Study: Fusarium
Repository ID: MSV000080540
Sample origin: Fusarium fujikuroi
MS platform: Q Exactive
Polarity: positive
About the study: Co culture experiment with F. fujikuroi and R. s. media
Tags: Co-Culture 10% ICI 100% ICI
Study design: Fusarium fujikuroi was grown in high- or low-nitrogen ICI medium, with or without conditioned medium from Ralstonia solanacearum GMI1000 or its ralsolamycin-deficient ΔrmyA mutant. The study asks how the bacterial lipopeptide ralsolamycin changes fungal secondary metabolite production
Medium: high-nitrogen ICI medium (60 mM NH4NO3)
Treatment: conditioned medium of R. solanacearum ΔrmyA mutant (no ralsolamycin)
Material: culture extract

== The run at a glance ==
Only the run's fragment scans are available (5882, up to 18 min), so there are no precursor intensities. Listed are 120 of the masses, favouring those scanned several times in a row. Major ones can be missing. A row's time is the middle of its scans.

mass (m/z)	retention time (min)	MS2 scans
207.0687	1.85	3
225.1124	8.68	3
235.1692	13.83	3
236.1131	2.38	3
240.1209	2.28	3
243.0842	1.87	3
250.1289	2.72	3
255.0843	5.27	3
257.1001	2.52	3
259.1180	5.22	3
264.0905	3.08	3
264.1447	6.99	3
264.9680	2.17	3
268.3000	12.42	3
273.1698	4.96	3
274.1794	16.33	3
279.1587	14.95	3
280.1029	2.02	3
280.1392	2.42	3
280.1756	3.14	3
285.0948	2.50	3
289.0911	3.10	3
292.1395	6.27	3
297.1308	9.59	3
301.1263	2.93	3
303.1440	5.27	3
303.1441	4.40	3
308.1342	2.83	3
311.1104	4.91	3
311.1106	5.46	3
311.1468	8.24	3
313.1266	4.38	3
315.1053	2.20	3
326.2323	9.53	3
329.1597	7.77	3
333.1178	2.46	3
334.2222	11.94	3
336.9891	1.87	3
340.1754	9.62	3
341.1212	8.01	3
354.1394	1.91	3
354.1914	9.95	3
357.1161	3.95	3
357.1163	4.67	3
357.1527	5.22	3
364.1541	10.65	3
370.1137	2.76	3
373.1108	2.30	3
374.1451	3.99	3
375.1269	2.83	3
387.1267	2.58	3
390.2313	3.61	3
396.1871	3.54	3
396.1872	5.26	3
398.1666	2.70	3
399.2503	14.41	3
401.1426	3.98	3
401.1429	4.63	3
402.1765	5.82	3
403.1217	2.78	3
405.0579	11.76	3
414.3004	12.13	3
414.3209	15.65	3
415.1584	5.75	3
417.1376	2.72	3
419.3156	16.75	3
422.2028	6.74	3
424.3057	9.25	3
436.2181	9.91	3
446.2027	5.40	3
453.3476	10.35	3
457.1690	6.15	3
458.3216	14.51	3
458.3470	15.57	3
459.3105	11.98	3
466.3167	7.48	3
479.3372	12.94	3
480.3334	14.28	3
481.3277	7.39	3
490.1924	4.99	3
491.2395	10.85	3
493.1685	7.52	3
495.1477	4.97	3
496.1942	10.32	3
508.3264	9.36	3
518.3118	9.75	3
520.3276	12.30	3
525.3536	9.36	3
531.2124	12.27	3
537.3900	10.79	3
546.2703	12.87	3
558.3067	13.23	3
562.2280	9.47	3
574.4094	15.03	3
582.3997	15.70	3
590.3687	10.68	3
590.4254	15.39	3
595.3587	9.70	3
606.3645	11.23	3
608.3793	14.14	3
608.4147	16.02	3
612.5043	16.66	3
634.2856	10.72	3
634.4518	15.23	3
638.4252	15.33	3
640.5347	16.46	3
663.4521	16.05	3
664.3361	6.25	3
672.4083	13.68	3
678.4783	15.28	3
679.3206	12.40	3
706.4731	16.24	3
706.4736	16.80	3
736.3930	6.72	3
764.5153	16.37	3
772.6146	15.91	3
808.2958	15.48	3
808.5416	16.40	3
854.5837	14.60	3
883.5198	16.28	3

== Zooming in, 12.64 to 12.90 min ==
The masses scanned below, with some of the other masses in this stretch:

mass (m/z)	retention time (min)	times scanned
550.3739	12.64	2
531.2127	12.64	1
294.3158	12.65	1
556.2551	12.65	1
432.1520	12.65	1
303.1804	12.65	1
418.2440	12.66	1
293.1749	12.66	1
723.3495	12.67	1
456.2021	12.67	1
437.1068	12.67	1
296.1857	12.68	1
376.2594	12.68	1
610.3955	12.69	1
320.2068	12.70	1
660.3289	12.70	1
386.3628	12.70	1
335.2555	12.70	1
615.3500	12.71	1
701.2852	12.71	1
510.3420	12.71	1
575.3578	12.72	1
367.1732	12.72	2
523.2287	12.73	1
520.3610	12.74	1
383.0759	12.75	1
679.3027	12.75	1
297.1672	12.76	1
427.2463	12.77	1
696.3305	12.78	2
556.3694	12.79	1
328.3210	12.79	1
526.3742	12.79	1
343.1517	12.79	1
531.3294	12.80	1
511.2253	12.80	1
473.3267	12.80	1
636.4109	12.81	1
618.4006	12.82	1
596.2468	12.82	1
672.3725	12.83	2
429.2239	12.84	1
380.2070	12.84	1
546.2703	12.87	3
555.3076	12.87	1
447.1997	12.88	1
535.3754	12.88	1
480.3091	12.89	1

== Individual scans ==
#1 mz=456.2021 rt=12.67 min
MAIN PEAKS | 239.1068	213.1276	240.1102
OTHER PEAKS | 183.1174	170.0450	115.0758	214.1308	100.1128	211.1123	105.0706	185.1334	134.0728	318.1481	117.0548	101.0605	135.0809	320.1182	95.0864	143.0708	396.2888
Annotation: Best ion formula, uncertain: C25H30NO7+.
Assigned peaks:
100.1128 C6H14N+
105.0706 C8H9+
115.0758 C6H11O2+
170.0450 C7H8NO4+
183.1174 C14H15+
185.1334 C14H17+
211.1123 C15H15O+
213.1276 C15H17O+
239.1068 C16H15O2+

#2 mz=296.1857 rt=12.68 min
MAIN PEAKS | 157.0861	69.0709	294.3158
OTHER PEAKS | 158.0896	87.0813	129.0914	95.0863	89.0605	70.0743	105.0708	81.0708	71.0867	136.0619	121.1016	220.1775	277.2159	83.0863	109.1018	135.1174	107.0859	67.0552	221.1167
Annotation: Likely formula C16H22O4 ([M+NH4]+, ion C16H26NO4+).
Assigned peaks:
69.0709 C5H9+
87.0813 C5H11O+
95.0863 C7H11+
129.0914 C7H13O2+ (loss of C9H13NO2)
157.0861 C8H13O3+ (loss of C8H13NO)

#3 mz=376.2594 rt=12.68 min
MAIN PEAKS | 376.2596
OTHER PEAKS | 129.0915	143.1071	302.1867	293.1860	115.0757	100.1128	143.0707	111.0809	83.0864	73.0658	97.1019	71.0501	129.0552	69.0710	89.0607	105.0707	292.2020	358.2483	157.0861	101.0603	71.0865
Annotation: Best ion formula, uncertain: C21H34N3O3+.
Assigned peaks:
69.0710 C5H9+
71.0501 C4H7O+
71.0865 C5H11+
73.0658 C4H9O+
83.0864 C6H11+
97.1019 C7H13+
100.1128 C6H14N+
101.0603 C5H9O2+
105.0707 C8H9+
111.0809 C7H11O+
115.0757 C6H11O2+
129.0552 C6H9O3+
129.0915 C7H13O2+
143.1071 C8H15O2+
157.0861 C8H13O3+
292.2020 C16H26N3O2+ (loss of C5H8O)
293.1860 C16H25N2O3+ (loss of C5H9N)
302.1867 C17H24N3O2+ (loss of C4H10O)
358.2483 C21H32N3O2+ (loss of H2O)
376.2596 C21H34N3O3+ precursor

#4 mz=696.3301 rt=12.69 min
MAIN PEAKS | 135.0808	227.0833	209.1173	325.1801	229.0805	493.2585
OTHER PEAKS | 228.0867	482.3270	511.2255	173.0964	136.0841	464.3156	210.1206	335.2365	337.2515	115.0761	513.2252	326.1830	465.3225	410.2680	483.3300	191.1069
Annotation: Likely formula C39H47ClO8 ([M+NH4]+, ion C39H51ClNO8+). Class: Benzene and substituted derivatives.
Assigned peaks:
135.0808 C9H11O+
173.0964 C12H13O+
209.1173 C12H17O3+
227.0833 C12H16ClO2+
337.2515 C18H38ClO3+
482.3270 C30H44NO4+
511.2255 C30H36ClO5+ (loss of C9H15NO3)
Chance of each structure for C39H47ClO8 [M+NH4]+:
CC(C)(c1ccc(OCC(O)CO)cc1)c1ccc(OCC(O)COc2ccc(C(C)(C)c3ccc(OCC(O)CCl)cc3)cc2)cc1 (in silico) (21%)
not listed (79%)

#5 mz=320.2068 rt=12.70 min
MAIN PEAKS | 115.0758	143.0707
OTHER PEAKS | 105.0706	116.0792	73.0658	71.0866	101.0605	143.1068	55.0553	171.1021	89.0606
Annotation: Likely formula C15H26O6 ([M+NH4]+, ion C15H30NO6+).
Assigned peaks:
71.0866 C5H11+
73.0658 C4H9O+
105.0706 C8H9+
115.0758 C6H11O2+

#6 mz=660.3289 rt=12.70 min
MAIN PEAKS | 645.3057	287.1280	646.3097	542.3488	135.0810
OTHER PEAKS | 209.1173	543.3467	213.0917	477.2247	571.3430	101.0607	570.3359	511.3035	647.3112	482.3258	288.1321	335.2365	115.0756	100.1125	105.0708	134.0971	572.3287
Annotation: By mass alone: 101.0607 C5H9O2+, 100.1125 C6H14N+.

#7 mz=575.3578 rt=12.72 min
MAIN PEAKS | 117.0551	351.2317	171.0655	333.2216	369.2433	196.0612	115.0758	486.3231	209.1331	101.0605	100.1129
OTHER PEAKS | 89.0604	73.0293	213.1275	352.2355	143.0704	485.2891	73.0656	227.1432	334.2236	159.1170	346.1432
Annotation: Best ion formula, uncertain: C33H51O8+.
Assigned peaks:
73.0293 C3H5O2+
73.0656 C4H9O+
101.0605 C5H9O2+
115.0758 C6H11O2+
117.0551 C5H9O3+
159.1170 C12H15+
171.0655 C8H11O4+
209.1331 C16H17+
213.1275 C15H17O+
227.1432 C16H19O+
351.2317 C24H31O2+
369.2433 C24H33O3+
485.2891 C29H41O6+ (loss of C4H10O2)
486.3231 C26H46O8+•

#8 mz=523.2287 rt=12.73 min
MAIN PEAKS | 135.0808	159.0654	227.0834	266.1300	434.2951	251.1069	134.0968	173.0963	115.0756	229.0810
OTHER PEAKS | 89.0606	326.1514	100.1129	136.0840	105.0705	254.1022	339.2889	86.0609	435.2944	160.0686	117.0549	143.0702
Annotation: By mass alone: 134.0968 C9H12N+, 117.0549 C5H9O3+, 105.0705 C8H9+, 100.1129 C6H14N+, 89.0606 C4H9O2+, 86.0609 C4H8NO+.

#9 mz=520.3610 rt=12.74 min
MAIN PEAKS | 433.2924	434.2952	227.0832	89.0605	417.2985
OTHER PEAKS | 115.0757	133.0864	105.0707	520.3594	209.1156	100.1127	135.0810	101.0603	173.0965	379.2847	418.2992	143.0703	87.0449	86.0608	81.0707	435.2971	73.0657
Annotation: Best ion formula, uncertain: C30H50NO6+. This ion alone may not settle the call.

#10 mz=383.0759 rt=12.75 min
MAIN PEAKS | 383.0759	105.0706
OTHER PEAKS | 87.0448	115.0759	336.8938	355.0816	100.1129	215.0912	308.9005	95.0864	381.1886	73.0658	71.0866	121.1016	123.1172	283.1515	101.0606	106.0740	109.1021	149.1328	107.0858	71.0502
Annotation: Losses from the precursor: CO to 355.0816. By mass alone: 149.1328 C11H17+, 123.1172 C9H15+, 121.1016 C9H13+, 109.1021 C8H13+, 107.0858 C8H11+, 105.0706 C8H9+, 101.0606 C5H9O2+, 100.1129 C6H14N+, 95.0864 C7H11+, 87.0448 C4H7O2+, 73.0658 C4H9O+, 71.0866 C5H11+, 71.0502 C4H7O+.

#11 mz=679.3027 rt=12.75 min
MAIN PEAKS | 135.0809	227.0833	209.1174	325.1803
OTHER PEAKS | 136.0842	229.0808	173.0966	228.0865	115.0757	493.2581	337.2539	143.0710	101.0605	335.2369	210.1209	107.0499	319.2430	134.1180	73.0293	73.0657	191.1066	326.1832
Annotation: Comes out with scan 4, and together they fit one molecule, C39H47ClO8, as [M+NH4]+ there and [M+H]+ here. The ion is then C39H48ClO8+.
Assigned peaks:
101.0605 C5H9O2+
115.0757 C6H11O2+
135.0809 C9H11O+
173.0966 C12H13O+
209.1174 C12H17O3+
227.0833 C12H16ClO2+
Chance of each structure for C39H47ClO8 [M+H]+:
CC(C)(c1ccc(OCC(O)CO)cc1)c1ccc(OCC(O)COc2ccc(C(C)(C)c3ccc(OCC(O)CCl)cc3)cc2)cc1 (in silico) (22%)
not listed (78%)

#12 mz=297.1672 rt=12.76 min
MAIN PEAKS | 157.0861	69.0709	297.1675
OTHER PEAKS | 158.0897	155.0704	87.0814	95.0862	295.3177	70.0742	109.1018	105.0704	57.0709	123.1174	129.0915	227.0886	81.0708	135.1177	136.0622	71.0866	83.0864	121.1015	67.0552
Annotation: Likely formula C14H26O5 ([M+Na]+, ion C14H26NaO5+). This ion alone may not settle the call.
Assigned peaks:
57.0709 C4H9+
69.0709 C5H9+
81.0708 C6H9+
87.0814 C5H11O+
95.0862 C7H11+
105.0704 C8H9+
109.1018 C8H13+ (loss of C6H13NaO5)
123.1174 C9H15+ (loss of C5H11NaO5)
129.0915 C7H13O2+ (loss of C7H13NaO3)
135.1177 C10H15+
155.0704 C8H11O3+
157.0861 C8H13O3+ (loss of C6H13NaO2)
227.0886 C9H16NaO5+ (loss of C5H10)
297.1675 C14H26NaO5+ precursor

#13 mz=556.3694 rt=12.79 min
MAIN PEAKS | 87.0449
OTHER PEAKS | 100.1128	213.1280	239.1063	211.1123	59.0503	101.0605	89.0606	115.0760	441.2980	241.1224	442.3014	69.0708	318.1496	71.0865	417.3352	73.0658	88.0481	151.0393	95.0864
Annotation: Best ion formula, uncertain: C27H50N5O7+. The call may need more than this one scan.
Assigned peaks:
59.0503 C3H7O+
69.0708 C5H9+
87.0449 C4H7O2+
100.1128 C6H14N+
101.0605 C5H9O2+
115.0760 C6H11O2+
211.1123 C15H15O+
213.1280 C15H17O+
241.1224 C16H17O2+
441.2980 C23H41N2O6+ (loss of C4H9N3O)
442.3014 C21H40N5O5+ (loss of C6H10O2)

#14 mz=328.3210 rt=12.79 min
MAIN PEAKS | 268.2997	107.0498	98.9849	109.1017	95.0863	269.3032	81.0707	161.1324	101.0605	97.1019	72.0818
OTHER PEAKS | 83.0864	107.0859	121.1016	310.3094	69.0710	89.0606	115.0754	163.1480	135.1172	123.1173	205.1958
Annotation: Likely formula C20H41NO2 ([M+H]+, ion C20H42NO2+).
Assigned peaks:
69.0710 C5H9+
72.0818 C4H10N+
81.0707 C6H9+
83.0864 C6H11+
95.0863 C7H11+
97.1019 C7H13+
101.0605 C5H9O2+
107.0859 C8H11+
109.1017 C8H13+
115.0754 C6H11O2+
121.1016 C9H13+
123.1173 C9H15+
135.1172 C10H15+
161.1324 C12H17+
163.1480 C12H19+
268.2997 C18H38N+ (loss of C2H4O2)

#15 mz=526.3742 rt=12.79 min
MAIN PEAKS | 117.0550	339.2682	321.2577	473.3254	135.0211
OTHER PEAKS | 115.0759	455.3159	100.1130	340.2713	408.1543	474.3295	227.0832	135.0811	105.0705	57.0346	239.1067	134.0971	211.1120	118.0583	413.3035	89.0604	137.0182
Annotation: Likely formula C29H48O7 ([M+NH4]+, ion C29H52NO7+). Class: Steroids and steroid derivatives.
Assigned peaks:
57.0346 C3H5O+
105.0705 C8H9+
115.0759 C6H11O2+
117.0550 C5H9O3+
135.0811 C9H11O+
211.1120 C15H15O+
239.1067 C16H15O2+
455.3159 C29H43O4+
473.3254 C29H45O5+ (loss of 2 H2O + NH3)

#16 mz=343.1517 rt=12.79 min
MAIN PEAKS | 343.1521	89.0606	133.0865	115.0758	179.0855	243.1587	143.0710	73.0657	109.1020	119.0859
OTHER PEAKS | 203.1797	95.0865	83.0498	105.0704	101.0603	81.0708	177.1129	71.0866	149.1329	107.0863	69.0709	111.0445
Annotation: Best ion formula, uncertain: C18H24NaO5+. This scan alone may not settle the call.
Assigned peaks:
69.0709 C5H9+
71.0866 C5H11+
73.0657 C4H9O+
81.0708 C6H9+
83.0498 C5H7O+
95.0865 C7H11+
101.0603 C5H9O2+
105.0704 C8H9+
107.0863 C8H11+
109.1020 C8H13+
111.0445 C6H7O2+
115.0758 C6H11O2+
119.0859 C9H11+
149.1329 C11H17+ (loss of C7H7NaO5)
179.0855 C14H11+
203.1797 C15H23+ (loss of C3HNaO5)
343.1521 C18H24NaO5+ precursor

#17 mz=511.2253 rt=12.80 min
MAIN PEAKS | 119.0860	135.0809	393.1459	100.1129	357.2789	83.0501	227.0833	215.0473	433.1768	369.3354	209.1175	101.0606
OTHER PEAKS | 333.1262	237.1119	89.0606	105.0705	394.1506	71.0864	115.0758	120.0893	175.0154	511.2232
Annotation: Best ion formula, uncertain: C30H36ClO5+. This scan alone may not settle the call.
Assigned peaks:
71.0864 C5H11+
83.0501 C5H7O+
101.0606 C5H9O2+
105.0705 C8H9+
115.0758 C6H11O2+
119.0860 C9H11+
135.0809 C9H11O+
175.0154 C7H8ClO3+
209.1175 C12H17O3+
215.0473 C10H12ClO3+
227.0833 C12H16ClO2+
237.1119 C13H17O4+
333.1262 C19H22ClO3+ (loss of C11H14O2)
393.1459 C21H26ClO5+ (loss of C9H10)
433.1768 C24H30ClO5+ (loss of C6H6)
511.2232 C30H36ClO5+ precursor

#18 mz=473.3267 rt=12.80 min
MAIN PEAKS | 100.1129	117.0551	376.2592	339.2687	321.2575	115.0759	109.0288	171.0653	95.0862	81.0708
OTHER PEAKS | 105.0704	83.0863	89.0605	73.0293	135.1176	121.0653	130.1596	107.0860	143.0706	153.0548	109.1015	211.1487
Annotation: Appears at about the same time as scan 15, and together they fit one molecule, C29H48O7, as [M+NH4]+ there and [M+H-2H2O]+ here. Going by this scan only: By mass alone: 135.1176 C10H15+, 130.1596 C8H20N+, 117.0551 C5H9O3+, 109.1015 C8H13+, 107.0860 C8H11+, 105.0704 C8H9+, 100.1129 C6H14N+, 95.0862 C7H11+, 89.0605 C4H9O2+, 83.0863 C6H11+, 81.0708 C6H9+, 73.0293 C3H5O2+.

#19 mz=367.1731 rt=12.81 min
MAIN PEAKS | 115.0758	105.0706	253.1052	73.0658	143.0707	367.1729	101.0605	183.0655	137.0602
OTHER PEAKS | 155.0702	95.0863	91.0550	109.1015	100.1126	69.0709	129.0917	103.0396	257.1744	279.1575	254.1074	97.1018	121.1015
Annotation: Likely formula C17H28O7 ([M+Na]+, ion C17H28NaO7+). This ion alone may not settle the call.
Assigned peaks:
69.0709 C5H9+
73.0658 C4H9O+
91.0550 C7H7+
95.0863 C7H11+
97.1018 C7H13+
101.0605 C5H9O2+
103.0396 C4H7O3+
105.0706 C8H9+
109.1015 C8H13+
115.0758 C6H11O2+
121.1015 C9H13+
129.0917 C7H13O2+
137.0602 C8H9O2+
155.0702 C8H11O3+
183.0655 C9H11O4+ (loss of C8H17NaO3)
253.1052 C11H18NaO5+ (loss of C6H10O2)
279.1575 C14H24NaO4+ (loss of C3H4O3)
367.1729 C17H28NaO7+ precursor

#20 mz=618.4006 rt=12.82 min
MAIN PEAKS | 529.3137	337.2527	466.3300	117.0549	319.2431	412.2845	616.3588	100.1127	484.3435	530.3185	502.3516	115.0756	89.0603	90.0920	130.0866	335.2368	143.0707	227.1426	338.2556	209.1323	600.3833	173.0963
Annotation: Best ion formula, uncertain: C35H56NO8+. This ion alone may not settle the call.
Assigned peaks:
90.0920 C4H12NO+
100.1127 C6H14N+
115.0756 C6H11O2+
117.0549 C5H9O3+
130.0866 C6H12NO2+
173.0963 C12H13O+
209.1323 C16H17+
227.1426 C16H19O+
319.2431 C24H31+
335.2368 C24H31O+
337.2527 C24H33O+
412.2845 C26H38NO3+
466.3300 C27H46O6+•
484.3435 C30H46NO4+ (loss of C5H10O4)

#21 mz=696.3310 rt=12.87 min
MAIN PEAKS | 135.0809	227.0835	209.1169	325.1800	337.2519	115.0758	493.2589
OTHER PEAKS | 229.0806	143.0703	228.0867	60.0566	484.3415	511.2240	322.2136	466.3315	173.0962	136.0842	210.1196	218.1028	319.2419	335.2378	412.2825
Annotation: Likely formula C39H47ClO8 ([M+NH4]+, ion C39H51ClNO8+). Class: Benzene and substituted derivatives.
Assigned peaks:
115.0758 C6H11O2+
135.0809 C9H11O+
173.0962 C12H13O+
209.1169 C12H17O3+
227.0835 C12H16ClO2+
322.2136 C16H33ClNO3+
466.3315 C30H44NO3+
511.2240 C30H36ClO5+ (loss of C9H15NO3)
Chance of each structure for C39H47ClO8 [M+NH4]+:
CC(C)(c1ccc(OCC(O)CO)cc1)c1ccc(OCC(O)COc2ccc(C(C)(C)c3ccc(OCC(O)CCl)cc3)cc2)cc1 (in silico) (21%)
not listed (79%)

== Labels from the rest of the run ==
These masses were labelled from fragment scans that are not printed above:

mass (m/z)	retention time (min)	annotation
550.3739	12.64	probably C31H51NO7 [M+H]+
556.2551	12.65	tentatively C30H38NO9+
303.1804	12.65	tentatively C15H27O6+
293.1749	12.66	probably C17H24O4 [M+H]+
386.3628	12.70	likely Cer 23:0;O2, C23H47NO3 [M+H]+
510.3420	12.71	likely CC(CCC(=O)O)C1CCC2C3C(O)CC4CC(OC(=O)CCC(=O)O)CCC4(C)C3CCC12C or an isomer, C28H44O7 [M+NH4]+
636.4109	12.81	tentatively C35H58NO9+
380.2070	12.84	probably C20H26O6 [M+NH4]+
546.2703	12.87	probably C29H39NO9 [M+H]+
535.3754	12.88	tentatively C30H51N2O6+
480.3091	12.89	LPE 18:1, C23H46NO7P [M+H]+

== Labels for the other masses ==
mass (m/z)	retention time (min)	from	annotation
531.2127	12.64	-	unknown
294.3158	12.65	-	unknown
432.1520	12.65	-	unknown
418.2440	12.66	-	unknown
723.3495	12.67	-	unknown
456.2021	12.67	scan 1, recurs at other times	tentatively C25H30NO7+ (perhaps background, or a peak's tail)
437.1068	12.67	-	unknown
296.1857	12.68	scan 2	probably C16H22O4 [M+NH4]+
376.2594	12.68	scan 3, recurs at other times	tentatively C21H34N3O3+ (perhaps background, or a peak's tail)
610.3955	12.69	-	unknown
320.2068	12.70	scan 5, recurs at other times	probably C15H26O6 [M+NH4]+ (perhaps background, or a peak's tail)
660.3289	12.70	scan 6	unknown
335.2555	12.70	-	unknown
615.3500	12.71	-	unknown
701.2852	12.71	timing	probably [M+Na]+ of the molecule that gives 679.3027 (C39H47ClO8)
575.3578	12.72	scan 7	tentatively C33H51O8+
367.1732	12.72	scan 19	probably C17H28O7 [M+Na]+
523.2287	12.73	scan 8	unknown
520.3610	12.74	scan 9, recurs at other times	tentatively C30H50NO6+ (perhaps background, or a peak's tail)
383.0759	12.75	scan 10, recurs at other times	unknown (perhaps background, or a peak's tail)
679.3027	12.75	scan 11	probably C39H47ClO8 [M+H]+
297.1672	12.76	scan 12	probably C14H26O5 [M+Na]+
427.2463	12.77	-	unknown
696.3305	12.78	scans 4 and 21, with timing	probably [M+NH4]+ of the molecule that gives 679.3027 (C39H47ClO8)
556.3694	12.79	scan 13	tentatively C27H50N5O7+
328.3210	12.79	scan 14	probably C20H41NO2 [M+H]+
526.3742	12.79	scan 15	probably C29H48O7 [M+NH4]+
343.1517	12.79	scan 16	tentatively C18H24NaO5+
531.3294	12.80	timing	probably [M+Na]+ of the molecule that gives 526.3742 (C29H48O7)
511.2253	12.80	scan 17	tentatively C30H36ClO5+
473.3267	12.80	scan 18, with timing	probably [M+H-2H2O]+ of the molecule that gives 526.3742 (C29H48O7)
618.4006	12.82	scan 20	tentatively C35H56NO8+
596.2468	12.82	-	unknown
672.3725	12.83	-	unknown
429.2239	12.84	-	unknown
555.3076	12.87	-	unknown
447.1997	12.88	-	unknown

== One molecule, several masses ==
- At 12.75 min, 3 masses probably come from one molecule, C39H47ClO8: 679.3027 [M+H]+, 701.2852 [M+Na]+ and 696.3305 [M+NH4]+.
- At 12.79 min, 3 masses probably come from one molecule, C29H48O7: 526.3742 [M+NH4]+, 531.3294 [M+Na]+ and 473.3267 [M+H-2H2O]+.